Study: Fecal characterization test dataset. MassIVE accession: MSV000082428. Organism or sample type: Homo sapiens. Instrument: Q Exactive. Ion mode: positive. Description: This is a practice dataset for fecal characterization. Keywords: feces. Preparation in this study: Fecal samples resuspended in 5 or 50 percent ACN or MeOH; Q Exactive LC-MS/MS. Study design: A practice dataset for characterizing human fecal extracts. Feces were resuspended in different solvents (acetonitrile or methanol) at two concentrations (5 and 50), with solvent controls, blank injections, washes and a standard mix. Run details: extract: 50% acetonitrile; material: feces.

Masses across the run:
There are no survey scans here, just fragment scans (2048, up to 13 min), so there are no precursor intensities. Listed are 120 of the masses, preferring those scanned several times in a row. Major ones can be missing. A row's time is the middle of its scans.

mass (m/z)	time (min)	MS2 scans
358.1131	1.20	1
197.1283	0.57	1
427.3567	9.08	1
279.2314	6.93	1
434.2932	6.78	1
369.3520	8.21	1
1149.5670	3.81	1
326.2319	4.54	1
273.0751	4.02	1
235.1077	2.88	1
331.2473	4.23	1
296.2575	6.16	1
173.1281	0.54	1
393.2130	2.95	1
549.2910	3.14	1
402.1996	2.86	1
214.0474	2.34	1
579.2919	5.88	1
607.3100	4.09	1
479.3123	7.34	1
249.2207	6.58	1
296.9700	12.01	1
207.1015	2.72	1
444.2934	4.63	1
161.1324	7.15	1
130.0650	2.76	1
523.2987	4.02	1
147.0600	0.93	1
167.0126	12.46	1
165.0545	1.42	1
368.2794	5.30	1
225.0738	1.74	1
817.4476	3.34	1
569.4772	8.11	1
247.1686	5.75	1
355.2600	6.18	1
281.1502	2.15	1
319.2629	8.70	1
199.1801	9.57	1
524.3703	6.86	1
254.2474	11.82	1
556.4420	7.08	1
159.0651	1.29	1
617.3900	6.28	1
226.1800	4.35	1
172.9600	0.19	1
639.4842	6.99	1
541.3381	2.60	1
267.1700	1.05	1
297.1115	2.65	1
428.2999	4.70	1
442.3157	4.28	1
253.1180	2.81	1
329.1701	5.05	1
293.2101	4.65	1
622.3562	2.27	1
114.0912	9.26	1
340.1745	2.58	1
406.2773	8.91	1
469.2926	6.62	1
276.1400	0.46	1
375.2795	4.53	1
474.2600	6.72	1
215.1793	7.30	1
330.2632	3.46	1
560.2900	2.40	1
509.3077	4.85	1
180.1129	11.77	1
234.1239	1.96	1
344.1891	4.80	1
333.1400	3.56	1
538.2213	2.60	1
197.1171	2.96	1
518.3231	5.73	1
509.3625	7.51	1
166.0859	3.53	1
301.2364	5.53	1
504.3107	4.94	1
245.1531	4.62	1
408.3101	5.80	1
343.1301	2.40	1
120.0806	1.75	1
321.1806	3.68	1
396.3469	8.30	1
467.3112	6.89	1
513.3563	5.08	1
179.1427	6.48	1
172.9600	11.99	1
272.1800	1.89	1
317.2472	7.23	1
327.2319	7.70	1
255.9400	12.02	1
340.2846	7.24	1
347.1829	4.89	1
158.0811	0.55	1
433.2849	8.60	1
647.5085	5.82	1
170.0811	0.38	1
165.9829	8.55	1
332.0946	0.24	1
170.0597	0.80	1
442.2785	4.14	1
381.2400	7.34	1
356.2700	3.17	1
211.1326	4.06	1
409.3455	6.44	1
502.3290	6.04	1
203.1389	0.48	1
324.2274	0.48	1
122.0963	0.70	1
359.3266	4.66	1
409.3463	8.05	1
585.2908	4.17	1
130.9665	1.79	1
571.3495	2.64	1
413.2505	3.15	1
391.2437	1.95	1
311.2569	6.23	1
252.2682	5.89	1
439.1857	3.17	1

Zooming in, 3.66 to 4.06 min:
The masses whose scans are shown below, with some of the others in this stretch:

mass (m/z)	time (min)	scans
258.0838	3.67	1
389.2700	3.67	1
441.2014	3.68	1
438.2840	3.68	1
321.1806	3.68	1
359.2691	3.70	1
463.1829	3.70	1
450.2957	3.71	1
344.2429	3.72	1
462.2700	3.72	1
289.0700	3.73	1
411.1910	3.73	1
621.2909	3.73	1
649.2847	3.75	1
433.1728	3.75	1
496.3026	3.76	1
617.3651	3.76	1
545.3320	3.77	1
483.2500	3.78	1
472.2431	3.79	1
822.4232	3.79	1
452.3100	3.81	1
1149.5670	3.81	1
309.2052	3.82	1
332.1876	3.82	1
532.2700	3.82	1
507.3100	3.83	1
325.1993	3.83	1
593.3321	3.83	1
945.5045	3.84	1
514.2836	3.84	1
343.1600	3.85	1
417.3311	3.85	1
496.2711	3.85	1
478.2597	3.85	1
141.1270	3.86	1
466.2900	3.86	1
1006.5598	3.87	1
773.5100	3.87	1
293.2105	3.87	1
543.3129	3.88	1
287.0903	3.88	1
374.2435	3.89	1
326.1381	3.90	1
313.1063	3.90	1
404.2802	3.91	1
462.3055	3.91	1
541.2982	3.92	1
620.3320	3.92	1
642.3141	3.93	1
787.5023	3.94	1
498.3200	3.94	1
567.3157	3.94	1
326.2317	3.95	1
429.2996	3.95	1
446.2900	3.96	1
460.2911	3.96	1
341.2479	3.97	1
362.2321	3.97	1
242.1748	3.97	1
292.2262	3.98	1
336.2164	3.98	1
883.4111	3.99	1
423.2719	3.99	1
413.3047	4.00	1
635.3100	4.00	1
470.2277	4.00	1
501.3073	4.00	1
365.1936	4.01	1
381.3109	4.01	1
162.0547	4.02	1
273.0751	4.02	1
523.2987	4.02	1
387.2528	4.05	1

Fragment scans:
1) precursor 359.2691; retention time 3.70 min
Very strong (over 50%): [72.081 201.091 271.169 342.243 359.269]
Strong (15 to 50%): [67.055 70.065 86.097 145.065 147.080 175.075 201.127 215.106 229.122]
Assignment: Ion C22H35N2O2+; neutral C22H34N2O2, RDBE 7; structure open.
Peak assignments: 67.055 C5H7+; 70.065 C4H8N+; 72.081 C4H10N+; 86.097 C5H12N+; 145.065 C10H9O+; 147.080 C10H11O+; 175.075 C11H11O2+; 201.091 C13H13O2+; 201.127 C14H17O+; 215.106 C14H15O2+; 229.122 C15H17O2+; 271.169 C18H23O2+ (C4H12N2 lost); 342.243 C22H32NO2+ (NH3 lost); 359.269 C22H35N2O2+ precursor

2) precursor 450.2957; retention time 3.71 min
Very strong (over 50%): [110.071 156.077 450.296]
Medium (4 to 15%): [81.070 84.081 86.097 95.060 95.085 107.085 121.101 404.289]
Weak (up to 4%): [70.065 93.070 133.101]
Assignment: Tentative composition C24H40N3O5+.
Peak assignments: 81.070 C6H9+; 84.081 C5H10N+; 86.097 C5H12N+; 95.060 C5H7N2+; 95.085 C7H11+; 107.085 C8H11+; 110.071 C5H8N3+; 121.101 C9H13+; 156.077 C6H10N3O2+; 404.289 C23H38N3O3+ (CH2O2 lost); 450.296 C24H40N3O5+ precursor

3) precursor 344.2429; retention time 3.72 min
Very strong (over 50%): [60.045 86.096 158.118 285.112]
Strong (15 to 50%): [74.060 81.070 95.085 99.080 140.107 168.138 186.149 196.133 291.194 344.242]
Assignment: Level 4: C18H33NO5 | [M+H]+.
Peak assignments: 60.045 C2H6NO+; 74.060 C3H8NO+; 81.070 C6H9+; 86.096 C5H12N+; 95.085 C7H11+; 99.080 C6H11O+; 140.107 C8H14NO+; 158.118 C8H16NO2+; 168.138 C10H18NO+; 186.149 C10H20NO2+; 196.133 C11H18NO2+; 291.194 C18H27O3+ (2 H2O + NH3 lost); 344.242 C18H34NO5+ precursor

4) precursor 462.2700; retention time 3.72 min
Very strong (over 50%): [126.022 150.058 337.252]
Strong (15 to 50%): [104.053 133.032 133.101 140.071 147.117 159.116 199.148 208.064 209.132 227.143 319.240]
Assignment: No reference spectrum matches. No formula scored well. Fragments with one fitting formula: 159.116 C12H15+, 147.117 C11H15+, 140.071 C7H10NO2+, 133.101 C10H13+.

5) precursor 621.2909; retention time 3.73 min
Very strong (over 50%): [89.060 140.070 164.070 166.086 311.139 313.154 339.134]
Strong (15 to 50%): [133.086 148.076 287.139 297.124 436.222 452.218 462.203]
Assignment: C33H41N4O8+; most likely C33H40N4O8 as [M+H]+. No structure assigned.
Peak assignments: 140.070 C7H10NO2+; 148.076 C9H10NO+; 164.070 C9H10NO2+; 166.086 C9H12NO2+; 287.139 C16H19N2O3+; 297.124 C17H17N2O3+; 311.139 C18H19N2O3+; 313.154 C18H21N2O3+; 339.134 C19H19N2O4+; 436.222 C25H30N3O4+; 452.218 C25H30N3O5+; 462.203 C26H28N3O5+

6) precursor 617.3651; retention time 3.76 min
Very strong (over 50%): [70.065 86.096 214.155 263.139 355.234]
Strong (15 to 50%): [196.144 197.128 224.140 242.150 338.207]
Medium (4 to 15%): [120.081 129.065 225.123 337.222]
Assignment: C31H49N6O7+; most likely C31H48N6O7 as [M+H]+. No structure assigned. Class: Polypeptides.
Peak assignments: 70.065 C4H8N+; 86.096 C5H12N+; 120.081 C8H10N+; 129.065 C5H9N2O2+; 196.144 C10H18N3O+; 197.128 C10H17N2O2+; 214.155 C10H20N3O2+; 224.140 C11H18N3O2+; 225.123 C11H17N2O3+; 242.150 C11H20N3O3+; 263.139 C14H19N2O3+; 337.222 C16H33O7+; 338.207 C17H28N3O4+; 355.234 C17H31N4O4+

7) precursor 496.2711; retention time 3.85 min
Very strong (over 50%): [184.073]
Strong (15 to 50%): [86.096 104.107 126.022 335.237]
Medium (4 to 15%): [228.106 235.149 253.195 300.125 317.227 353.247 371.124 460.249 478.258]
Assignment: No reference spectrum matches. Ranked ion formulas (unconfirmed): C26H42NO6S+ 0.67. If C26H42NO6S+: fragments: 353.247 C24H33O2+, 335.237 C24H31O+, 317.227 C24H29+, 300.125 C14H22NO4S+, 253.195 C19H25+, 235.149 C18H19+, 228.106 C11H18NO2S+, 126.022 C2H8NO3S+, 104.107 C5H14NO+, 86.096 C5H12N+.

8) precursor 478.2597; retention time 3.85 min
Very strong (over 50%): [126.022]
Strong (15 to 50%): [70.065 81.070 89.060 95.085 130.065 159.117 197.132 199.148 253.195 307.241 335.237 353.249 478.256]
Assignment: Tentative composition C26H40NO5S+.
Peak assignments: 70.065 C4H8N+; 81.070 C6H9+; 95.085 C7H11+; 126.022 C2H8NO3S+; 130.065 C9H8N+; 159.117 C12H15+; 197.132 C15H17+; 199.148 C15H19+; 253.195 C19H25+; 307.241 C23H31+; 335.237 C24H31O+; 353.249 C21H37O2S+

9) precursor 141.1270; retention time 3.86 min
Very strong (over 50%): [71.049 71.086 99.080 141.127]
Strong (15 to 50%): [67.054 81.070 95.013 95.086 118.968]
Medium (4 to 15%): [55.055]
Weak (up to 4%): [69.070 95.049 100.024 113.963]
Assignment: C9H17O+; most likely C9H16O as [M+H]+. No structure assigned.
Ranked candidates for C9H16O [M+H]+: 1-Nonen-4-one, C=CCC(=O)CCCCC: 12%; other: 88%
Peak assignments: 55.055 C4H7+ (C5H10O lost); 67.054 C5H7+ (C4H10O lost); 71.049 C4H7O+ (C5H10 lost); 71.086 C5H11+ (C4H6O lost); 81.070 C6H9+ (C3H8O lost); 95.086 C7H11+ (C2H6O lost); 99.080 C6H11O+ (C3H6 lost); 141.127 C9H17O+ precursor

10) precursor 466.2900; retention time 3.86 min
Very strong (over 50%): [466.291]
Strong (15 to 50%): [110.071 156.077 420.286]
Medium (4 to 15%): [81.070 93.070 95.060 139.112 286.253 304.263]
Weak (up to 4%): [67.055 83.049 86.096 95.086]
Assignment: Tentative composition C24H40N3O6+.
Peak assignments: 67.055 C5H7+; 81.070 C6H9+; 83.049 C5H7O+; 86.096 C5H12N+; 93.070 C7H9+; 95.060 C5H7N2+; 95.086 C7H11+; 110.071 C5H8N3+; 139.112 C9H15O+; 156.077 C6H10N3O2+; 286.253 C20H32N+; 304.263 C20H34NO+; 420.286 C23H38N3O4+ (CH2O2 lost); 466.291 C24H40N3O6+ precursor

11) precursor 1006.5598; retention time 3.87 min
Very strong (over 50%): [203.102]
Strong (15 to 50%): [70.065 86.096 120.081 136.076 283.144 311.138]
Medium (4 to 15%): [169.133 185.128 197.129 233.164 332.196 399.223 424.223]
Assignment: Tentative composition C51H76N9O12+.
Peak assignments: 70.065 C4H8N+; 86.096 C5H12N+; 120.081 C8H10N+; 136.076 C8H10NO+; 169.133 C9H17N2O+; 185.128 C9H17N2O2+; 197.129 C10H17N2O2+; 203.102 C8H15N2O4+; 233.164 C14H21N2O+; 283.144 C17H19N2O2+; 311.138 C18H19N2O3+; 332.196 C18H26N3O3+

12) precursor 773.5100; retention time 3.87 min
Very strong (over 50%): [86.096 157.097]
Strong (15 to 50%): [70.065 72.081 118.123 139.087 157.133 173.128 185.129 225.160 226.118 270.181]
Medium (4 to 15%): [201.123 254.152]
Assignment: Tentative composition C36H69N8O10+.
Peak assignments: 70.065 C4H8N+; 72.081 C4H10N+; 86.096 C5H12N+; 118.123 C6H16NO+; 139.087 C7H11N2O+; 157.097 C7H13N2O2+; 157.133 C8H17N2O+; 173.128 C8H17N2O2+; 185.129 C9H17N2O2+; 201.123 C9H17N2O3+; 225.160 C12H21N2O2+; 226.118 C10H16N3O3+; 270.181 C13H24N3O3+

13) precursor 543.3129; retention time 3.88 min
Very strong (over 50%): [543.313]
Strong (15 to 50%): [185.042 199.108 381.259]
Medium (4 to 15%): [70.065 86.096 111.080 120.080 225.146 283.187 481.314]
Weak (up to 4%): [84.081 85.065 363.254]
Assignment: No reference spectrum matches. No formula scored well. Precursor loses C6H10O5 to 381.259. Fragments with one fitting formula: 120.080 C8H10N+, 111.080 C7H11O+, 86.096 C5H12N+, 85.065 C5H9O+, 84.081 C5H10N+, 70.065 C4H8N+. Commonly read as 120.080 (phenylalanine immonium), 86.096 (leucine or isoleucine immonium), 84.081 (lysine or pipecolate immonium), though other structures fit.

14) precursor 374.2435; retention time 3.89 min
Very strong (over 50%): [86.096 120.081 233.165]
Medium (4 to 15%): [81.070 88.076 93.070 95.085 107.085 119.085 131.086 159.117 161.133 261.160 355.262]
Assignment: Tentative composition C21H32N3O3+.
Peak assignments: 81.070 C6H9+; 86.096 C5H12N+; 88.076 C4H10NO+; 93.070 C7H9+; 95.085 C7H11+; 107.085 C8H11+; 119.085 C9H11+; 120.081 C8H10N+; 131.086 C10H11+; 159.117 C12H15+; 161.133 C12H17+; 233.165 C14H21N2O+; 261.160 C15H21N2O2+

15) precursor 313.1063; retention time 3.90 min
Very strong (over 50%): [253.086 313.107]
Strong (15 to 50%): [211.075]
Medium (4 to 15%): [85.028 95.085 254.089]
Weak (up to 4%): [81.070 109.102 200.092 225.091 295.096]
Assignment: Tentative composition C18H17O5+.
Peak assignments: 85.028 C4H5O2+; 95.085 C7H11+; 211.075 C14H11O2+; 253.086 C16H13O3+ (C2H4O2 lost); 313.107 C18H17O5+ precursor

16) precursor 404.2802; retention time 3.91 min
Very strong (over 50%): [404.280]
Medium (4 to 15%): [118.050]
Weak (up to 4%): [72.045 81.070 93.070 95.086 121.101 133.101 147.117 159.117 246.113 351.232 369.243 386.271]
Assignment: Tentative composition C24H38NO4+. This scan alone may not settle the call.
Peak assignments: 72.045 C3H6NO+; 81.070 C6H9+; 93.070 C7H9+; 95.086 C7H11+; 118.050 C4H8NO3+; 121.101 C9H13+; 133.101 C10H13+; 147.117 C11H15+; 159.117 C12H15+; 246.113 C14H16NO3+; 351.232 C24H31O2+ (2 H2O + NH3 lost); 369.243 C24H33O3+ (H2O + NH3 lost); 404.280 C24H38NO4+ precursor

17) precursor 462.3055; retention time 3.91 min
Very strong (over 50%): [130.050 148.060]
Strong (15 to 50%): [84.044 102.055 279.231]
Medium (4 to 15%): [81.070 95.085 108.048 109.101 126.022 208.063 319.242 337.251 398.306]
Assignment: C23H44NO8+; most likely C23H43NO8 as [M+H]+. No structure assigned.
Ranked candidates for C23H43NO8 [M+H]+: O=C(O)CCC(NC(=O)CCCCCCCC(O)C(O)CCCCCCCCO)C(=O)O (in silico): 15%; other: 85%
Peak assignments: 81.070 C6H9+; 84.044 C4H6NO+; 95.085 C7H11+; 102.055 C4H8NO2+; 109.101 C8H13+; 130.050 C5H8NO3+; 148.060 C5H10NO4+; 279.231 C18H31O2+

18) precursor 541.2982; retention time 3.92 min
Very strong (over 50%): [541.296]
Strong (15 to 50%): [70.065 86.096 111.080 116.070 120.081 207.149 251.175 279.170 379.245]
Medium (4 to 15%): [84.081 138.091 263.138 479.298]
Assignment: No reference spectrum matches. No formula scored well. Precursor loses C6H10O5 to 379.245. Fragments with one fitting formula: 138.091 C8H12NO+, 120.081 C8H10N+, 116.070 C5H10NO2+, 111.080 C7H11O+, 86.096 C5H12N+, 84.081 C5H10N+, 70.065 C4H8N+. Commonly read as 120.081 (phenylalanine immonium), 86.096 (leucine or isoleucine immonium), 84.081 (lysine or pipecolate immonium), though other structures fit.

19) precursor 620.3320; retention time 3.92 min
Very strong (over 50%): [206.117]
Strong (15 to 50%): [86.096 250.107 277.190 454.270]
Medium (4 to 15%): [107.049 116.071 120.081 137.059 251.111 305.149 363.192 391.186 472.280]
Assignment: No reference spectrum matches. Ranked ion formulas (unconfirmed): C35H46N3O7+ 0.16. Fragments with one fitting formula: 120.081 C8H10N+, 107.049 C7H7O+, 86.096 C5H12N+. Commonly read as 86.096 (leucine or isoleucine immonium), though other structures fit.

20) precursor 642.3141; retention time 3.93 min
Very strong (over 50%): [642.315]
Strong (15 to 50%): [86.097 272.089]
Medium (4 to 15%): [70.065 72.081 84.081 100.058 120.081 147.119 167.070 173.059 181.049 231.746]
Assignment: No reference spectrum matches. No formula scored well. Fragments with one fitting formula: 120.081 C8H10N+, 86.097 C5H12N+, 84.081 C5H10N+, 72.081 C4H10N+, 70.065 C4H8N+. Commonly read as 120.081 (phenylalanine immonium), 86.097 (leucine or isoleucine immonium), 84.081 (lysine or pipecolate immonium), though other structures fit.

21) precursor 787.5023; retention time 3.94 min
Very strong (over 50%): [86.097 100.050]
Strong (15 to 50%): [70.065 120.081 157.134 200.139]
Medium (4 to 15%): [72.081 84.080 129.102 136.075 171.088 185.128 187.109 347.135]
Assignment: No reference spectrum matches. No formula scored well. Fragments with one fitting formula: 157.134 C8H17N2O+, 120.081 C8H10N+, 100.050 C3H6N3O+, 86.097 C5H12N+, 84.080 C5H10N+, 72.081 C4H10N+, 70.065 C4H8N+. Commonly read as 120.081 (phenylalanine immonium), 86.097 (leucine or isoleucine immonium), 70.065 (proline immonium), though other structures fit.

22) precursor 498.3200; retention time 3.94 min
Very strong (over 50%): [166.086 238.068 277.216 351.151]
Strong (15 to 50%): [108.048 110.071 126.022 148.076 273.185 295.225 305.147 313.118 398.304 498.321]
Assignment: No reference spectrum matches. No formula scored well. Fragments with one fitting formula: 110.071 C5H8N3+. Commonly read as 110.071 (histidine immonium), though other structures fit.

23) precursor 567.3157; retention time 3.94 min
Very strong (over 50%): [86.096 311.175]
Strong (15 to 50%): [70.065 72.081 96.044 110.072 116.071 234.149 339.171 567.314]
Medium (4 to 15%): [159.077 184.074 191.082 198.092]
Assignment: Tentative composition C29H44N4NaO6+. Another ion of the same compound would help confirm this.
Peak assignments: 70.065 C4H8N+; 72.081 C4H10N+; 86.096 C5H12N+; 96.044 C5H6NO+; 110.072 C5H8N3+; 116.071 C5H10NO2+; 191.082 C10H11N2O2+; 198.092 C13H12NO+; 234.149 C14H20NO2+; 311.175 C19H23N2O2+; 339.171 C20H23N2O3+; 567.314 C29H44N4NaO6+ precursor

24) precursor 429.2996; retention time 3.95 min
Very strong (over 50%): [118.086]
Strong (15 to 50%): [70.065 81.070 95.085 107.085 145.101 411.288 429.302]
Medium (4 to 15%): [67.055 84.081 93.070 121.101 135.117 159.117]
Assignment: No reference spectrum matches. No formula scored well. Fragments with one fitting formula: 159.117 C12H15+, 145.101 C11H13+, 135.117 C10H15+, 121.101 C9H13+, 118.086 C5H12NO2+, 107.085 C8H11+, 95.085 C7H11+, 93.070 C7H9+, 84.081 C5H10N+, 81.070 C6H9+, 70.065 C4H8N+, 67.055 C5H7+. Commonly read as 70.065 (proline immonium), though other structures fit.

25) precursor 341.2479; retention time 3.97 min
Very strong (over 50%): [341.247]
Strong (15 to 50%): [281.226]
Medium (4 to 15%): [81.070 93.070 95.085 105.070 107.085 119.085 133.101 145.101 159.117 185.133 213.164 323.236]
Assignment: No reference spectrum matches. No formula scored well. Fragments with one fitting formula: 159.117 C12H15+, 145.101 C11H13+, 133.101 C10H13+, 119.085 C9H11+, 107.085 C8H11+, 105.070 C8H9+, 95.085 C7H11+, 93.070 C7H9+, 81.070 C6H9+.

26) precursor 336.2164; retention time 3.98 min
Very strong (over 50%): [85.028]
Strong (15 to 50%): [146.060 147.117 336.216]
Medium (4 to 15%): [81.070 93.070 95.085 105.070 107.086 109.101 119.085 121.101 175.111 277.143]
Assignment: The ion is C19H30NO4+. This scan alone may not settle the call.
Peak assignments: 81.070 C6H9+; 85.028 C4H5O2+; 93.070 C7H9+; 95.085 C7H11+; 105.070 C8H9+; 107.086 C8H11+; 109.101 C8H13+; 119.085 C9H11+; 121.101 C9H13+; 146.060 C9H8NO+; 147.117 C11H15+; 175.111 C12H15O+; 277.143 C16H21O4+ (C3H9N lost); 336.216 C19H30NO4+ precursor

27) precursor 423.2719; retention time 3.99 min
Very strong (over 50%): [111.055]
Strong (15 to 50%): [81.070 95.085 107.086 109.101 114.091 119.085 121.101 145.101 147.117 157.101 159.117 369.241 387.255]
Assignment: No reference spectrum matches. No formula scored well. Precursor loses 3 H2O to 369.241. Fragments with one fitting formula: 159.117 C12H15+, 157.101 C12H13+, 147.117 C11H15+, 145.101 C11H13+, 121.101 C9H13+, 119.085 C9H11+, 114.091 C6H12NO+, 111.055 C5H7N2O+, 109.101 C8H13+, 107.086 C8H11+, 95.085 C7H11+, 81.070 C6H9+.

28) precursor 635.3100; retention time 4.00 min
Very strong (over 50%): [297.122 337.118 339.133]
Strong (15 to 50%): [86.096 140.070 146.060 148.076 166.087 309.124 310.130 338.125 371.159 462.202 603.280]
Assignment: C34H43N4O8+; most likely C34H42N4O8 as [M+H]+. No structure assigned.
Ranked candidates for C34H42N4O8 [M+H]+: CCC1=C(C)C(Cc2[nH]c(C3c4[nH]c(CC5NC(=O)C(C)=C5CCO)c(C)c4C(=O)C3C(=O)OC)c(CCC(=O)O)c2C)NC1=O (in silico): 12%; other: 88%
Peak assignments: 86.096 C5H12N+; 140.070 C7H10NO2+; 146.060 C9H8NO+; 148.076 C9H10NO+; 166.087 C9H12NO2+; 297.122 C17H17N2O3+; 309.124 C18H17N2O3+; 310.130 C18H18N2O3+•; 337.118 C19H17N2O4+; 338.125 C16H20NO7+; 339.133 C19H19N2O4+; 371.159 C20H23N2O5+; 462.202 C26H28N3O5+; 603.280 C33H39N4O7+ (CH4O lost)

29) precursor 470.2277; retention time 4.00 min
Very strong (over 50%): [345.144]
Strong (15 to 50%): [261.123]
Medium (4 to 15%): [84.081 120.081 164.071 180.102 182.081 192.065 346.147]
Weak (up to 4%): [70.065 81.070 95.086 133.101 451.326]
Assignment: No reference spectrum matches. Ranked ion formulas (unconfirmed): C25H32N3O6+ 0.26. Fragments with one fitting formula: 120.081 C8H10N+, 84.081 C5H10N+.

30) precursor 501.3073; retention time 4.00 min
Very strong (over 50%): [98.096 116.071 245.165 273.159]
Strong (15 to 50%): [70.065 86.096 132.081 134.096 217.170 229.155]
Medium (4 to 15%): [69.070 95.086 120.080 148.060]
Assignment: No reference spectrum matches. No formula scored well. Fragments with one fitting formula: 134.096 C9H12N+, 132.081 C9H10N+, 120.080 C8H10N+, 116.071 C5H10NO2+, 98.096 C6H12N+, 95.086 C7H11+, 86.096 C5H12N+, 70.065 C4H8N+. Commonly read as 86.096 (leucine or isoleucine immonium), 70.065 (proline immonium), though other structures fit.

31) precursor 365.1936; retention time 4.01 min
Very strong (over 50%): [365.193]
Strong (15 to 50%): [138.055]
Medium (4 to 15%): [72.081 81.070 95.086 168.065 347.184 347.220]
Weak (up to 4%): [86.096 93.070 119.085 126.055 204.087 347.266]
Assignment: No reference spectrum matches. No formula scored well. Precursor loses H2O to 347.184. Fragments with one fitting formula: 138.055 C7H8NO2+, 126.055 C6H8NO2+, 119.085 C9H11+, 95.086 C7H11+, 93.070 C7H9+, 86.096 C5H12N+, 81.070 C6H9+, 72.081 C4H10N+.

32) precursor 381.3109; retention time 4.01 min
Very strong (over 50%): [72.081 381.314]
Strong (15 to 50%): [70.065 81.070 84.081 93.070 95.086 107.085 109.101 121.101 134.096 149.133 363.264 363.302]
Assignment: Tentative composition C22H41N2O3+.
Peak assignments: 70.065 C4H8N+; 72.081 C4H10N+; 81.070 C6H9+; 84.081 C5H10N+; 93.070 C7H9+; 95.086 C7H11+; 107.085 C8H11+; 109.101 C8H13+; 121.101 C9H13+; 134.096 C9H12N+; 149.133 C11H17+; 381.314 C22H41N2O3+ precursor

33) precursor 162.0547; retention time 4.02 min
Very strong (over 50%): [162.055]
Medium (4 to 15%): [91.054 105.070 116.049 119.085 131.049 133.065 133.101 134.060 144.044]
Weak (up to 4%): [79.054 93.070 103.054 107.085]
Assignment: C9H8NO2+; most likely C9H7NO2 as [M+H]+. No structure assigned.

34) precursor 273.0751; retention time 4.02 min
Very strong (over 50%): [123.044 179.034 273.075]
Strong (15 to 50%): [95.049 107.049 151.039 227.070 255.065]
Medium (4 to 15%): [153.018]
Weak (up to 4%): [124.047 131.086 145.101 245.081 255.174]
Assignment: Tentatively BIDD:ER0071, O=C1c2c(O)cc(O)cc2OCC1c1ccc(O)cc1 (C15H12O5, [M+H]+). Class: Isoflavonoids.
Ranked candidates for C15H12O5 [M+H]+: BIDD:ER0071, O=C1c2c(O)cc(O)cc2OCC1c1ccc(O)cc1: 52%; 6-Hydroxydihydrodaidzein, O=C1c2cc(O)c(O)cc2OCC1c1ccc(O)cc1: 18%; 8-Hydroxydihydrodaidzein, O=C1c2ccc(O)c(O)c2OCC1c1ccc(O)cc1: 5%; 7,8-dihydroxy-3-(4-hydroxyphenyl)-3,4-dihydrochromen-2-one, O=C1Oc2c(ccc(O)c2O)CC1c1ccc(O)cc1: 4%; other: 21%
Peak assignments: 95.049 C6H7O+; 107.049 C7H7O+; 123.044 C7H7O2+; 151.039 C8H7O3+; 153.018 C7H5O4+; 179.034 C9H7O4+ (C6H6O lost); 227.070 C14H11O3+ (CH2O2 lost); 255.065 C15H11O4+ (H2O lost); 273.075 C15H13O5+ precursor

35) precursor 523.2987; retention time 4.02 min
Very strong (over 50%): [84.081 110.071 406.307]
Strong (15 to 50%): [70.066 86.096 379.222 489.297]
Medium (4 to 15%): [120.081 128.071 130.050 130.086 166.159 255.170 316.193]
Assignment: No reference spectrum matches. No formula scored well. Fragments with one fitting formula: 166.159 C11H20N+, 130.086 C6H12NO2+, 130.050 C5H8NO3+, 128.071 C6H10NO2+, 120.081 C8H10N+, 110.071 C5H8N3+, 86.096 C5H12N+, 84.081 C5H10N+, 70.066 C4H8N+. Commonly read as 110.071 (histidine immonium), 86.096 (leucine or isoleucine immonium), 84.081 (lysine or pipecolate immonium), though other structures fit.

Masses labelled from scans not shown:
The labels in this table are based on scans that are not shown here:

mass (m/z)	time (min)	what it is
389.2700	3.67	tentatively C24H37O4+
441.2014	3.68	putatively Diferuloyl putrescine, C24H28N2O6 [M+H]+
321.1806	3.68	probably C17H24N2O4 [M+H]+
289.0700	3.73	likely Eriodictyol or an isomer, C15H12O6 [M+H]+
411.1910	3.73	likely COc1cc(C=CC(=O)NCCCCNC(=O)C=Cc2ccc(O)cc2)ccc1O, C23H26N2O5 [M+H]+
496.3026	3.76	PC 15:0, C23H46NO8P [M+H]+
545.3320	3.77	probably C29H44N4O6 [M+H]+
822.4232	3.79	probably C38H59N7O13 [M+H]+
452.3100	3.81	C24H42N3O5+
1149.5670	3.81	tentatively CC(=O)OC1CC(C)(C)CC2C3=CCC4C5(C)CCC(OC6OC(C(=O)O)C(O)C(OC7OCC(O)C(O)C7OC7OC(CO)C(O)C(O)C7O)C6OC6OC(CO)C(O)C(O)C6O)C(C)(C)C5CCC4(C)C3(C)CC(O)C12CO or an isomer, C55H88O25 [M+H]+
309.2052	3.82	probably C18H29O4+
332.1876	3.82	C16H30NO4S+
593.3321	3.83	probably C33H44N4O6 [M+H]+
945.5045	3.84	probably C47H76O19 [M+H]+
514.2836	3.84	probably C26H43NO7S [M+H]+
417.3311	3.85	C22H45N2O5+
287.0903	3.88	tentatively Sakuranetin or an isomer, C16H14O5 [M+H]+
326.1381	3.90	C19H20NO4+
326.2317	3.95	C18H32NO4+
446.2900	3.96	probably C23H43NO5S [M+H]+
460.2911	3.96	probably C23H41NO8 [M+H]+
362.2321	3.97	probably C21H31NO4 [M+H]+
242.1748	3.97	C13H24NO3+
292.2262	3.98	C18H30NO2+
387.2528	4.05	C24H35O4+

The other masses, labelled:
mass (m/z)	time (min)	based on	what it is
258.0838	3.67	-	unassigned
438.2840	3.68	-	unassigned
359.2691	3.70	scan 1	C22H35N2O2+
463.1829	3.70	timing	probably [M+Na]+ of the molecule that gives 441.2014 (putatively Diferuloyl putrescine)
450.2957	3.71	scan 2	tentatively C24H40N3O5+
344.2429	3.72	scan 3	probably C18H33NO5 [M+H]+
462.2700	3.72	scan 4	unassigned
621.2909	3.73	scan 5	probably C33H40N4O8 [M+H]+
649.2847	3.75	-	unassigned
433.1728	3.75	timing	probably [M+Na]+ of the molecule that gives 411.1910 (C23H26N2O5)
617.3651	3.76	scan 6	probably C31H48N6O7 [M+H]+
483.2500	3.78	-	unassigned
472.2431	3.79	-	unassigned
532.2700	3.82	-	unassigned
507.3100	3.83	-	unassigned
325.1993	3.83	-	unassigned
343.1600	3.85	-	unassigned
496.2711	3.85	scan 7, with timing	probably [M+H-H2O]+ of the molecule that gives 514.2836 (C26H43NO7S)
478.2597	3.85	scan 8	tentatively C26H40NO5S+
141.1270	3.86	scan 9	probably C9H16O [M+H]+
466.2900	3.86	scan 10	tentatively C24H40N3O6+
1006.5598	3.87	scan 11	tentatively C51H76N9O12+
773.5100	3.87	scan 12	tentatively C36H69N8O10+
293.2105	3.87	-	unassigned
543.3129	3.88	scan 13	unassigned
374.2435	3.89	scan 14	tentatively C21H32N3O3+
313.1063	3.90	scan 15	tentatively C18H17O5+
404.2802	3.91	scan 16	tentatively C24H38NO4+
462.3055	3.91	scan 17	probably C23H43NO8 [M+H]+
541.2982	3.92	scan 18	unassigned
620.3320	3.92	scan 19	unassigned
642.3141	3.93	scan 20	unassigned
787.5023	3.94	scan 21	unassigned
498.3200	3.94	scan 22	unassigned
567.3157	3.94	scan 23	tentatively C29H44N4NaO6+
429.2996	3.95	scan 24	unassigned
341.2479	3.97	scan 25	unassigned
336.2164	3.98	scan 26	probably C19H30NO4+
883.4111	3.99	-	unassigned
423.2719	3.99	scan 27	unassigned
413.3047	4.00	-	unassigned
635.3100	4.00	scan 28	probably C34H42N4O8 [M+H]+
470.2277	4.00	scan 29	unassigned
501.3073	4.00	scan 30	unassigned
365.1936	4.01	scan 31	unassigned
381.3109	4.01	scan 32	tentatively C22H41N2O3+
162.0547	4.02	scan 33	probably C9H7NO2 [M+H]+
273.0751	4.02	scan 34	tentatively BIDD:ER0071, C15H12O5 [M+H]+
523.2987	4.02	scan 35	unassigned

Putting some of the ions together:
- At 3.68 min, 2 masses probably come from one molecule, putatively Diferuloyl putrescine (C24H28N2O6): 441.2014 [M+H]+ and 463.1829 [M+Na]+.
- At 3.73 min, 2 masses probably come from one molecule, likely COc1cc(C=CC(=O)NCCCCNC(=O)C=Cc2ccc(O)cc2)ccc1O (C23H26N2O5): 411.1910 [M+H]+ and 433.1728 [M+Na]+.
- At 3.84 min, 2 masses probably come from one molecule, C26H43NO7S: 514.2836 [M+H]+ and 496.2711 [M+H-H2O]+.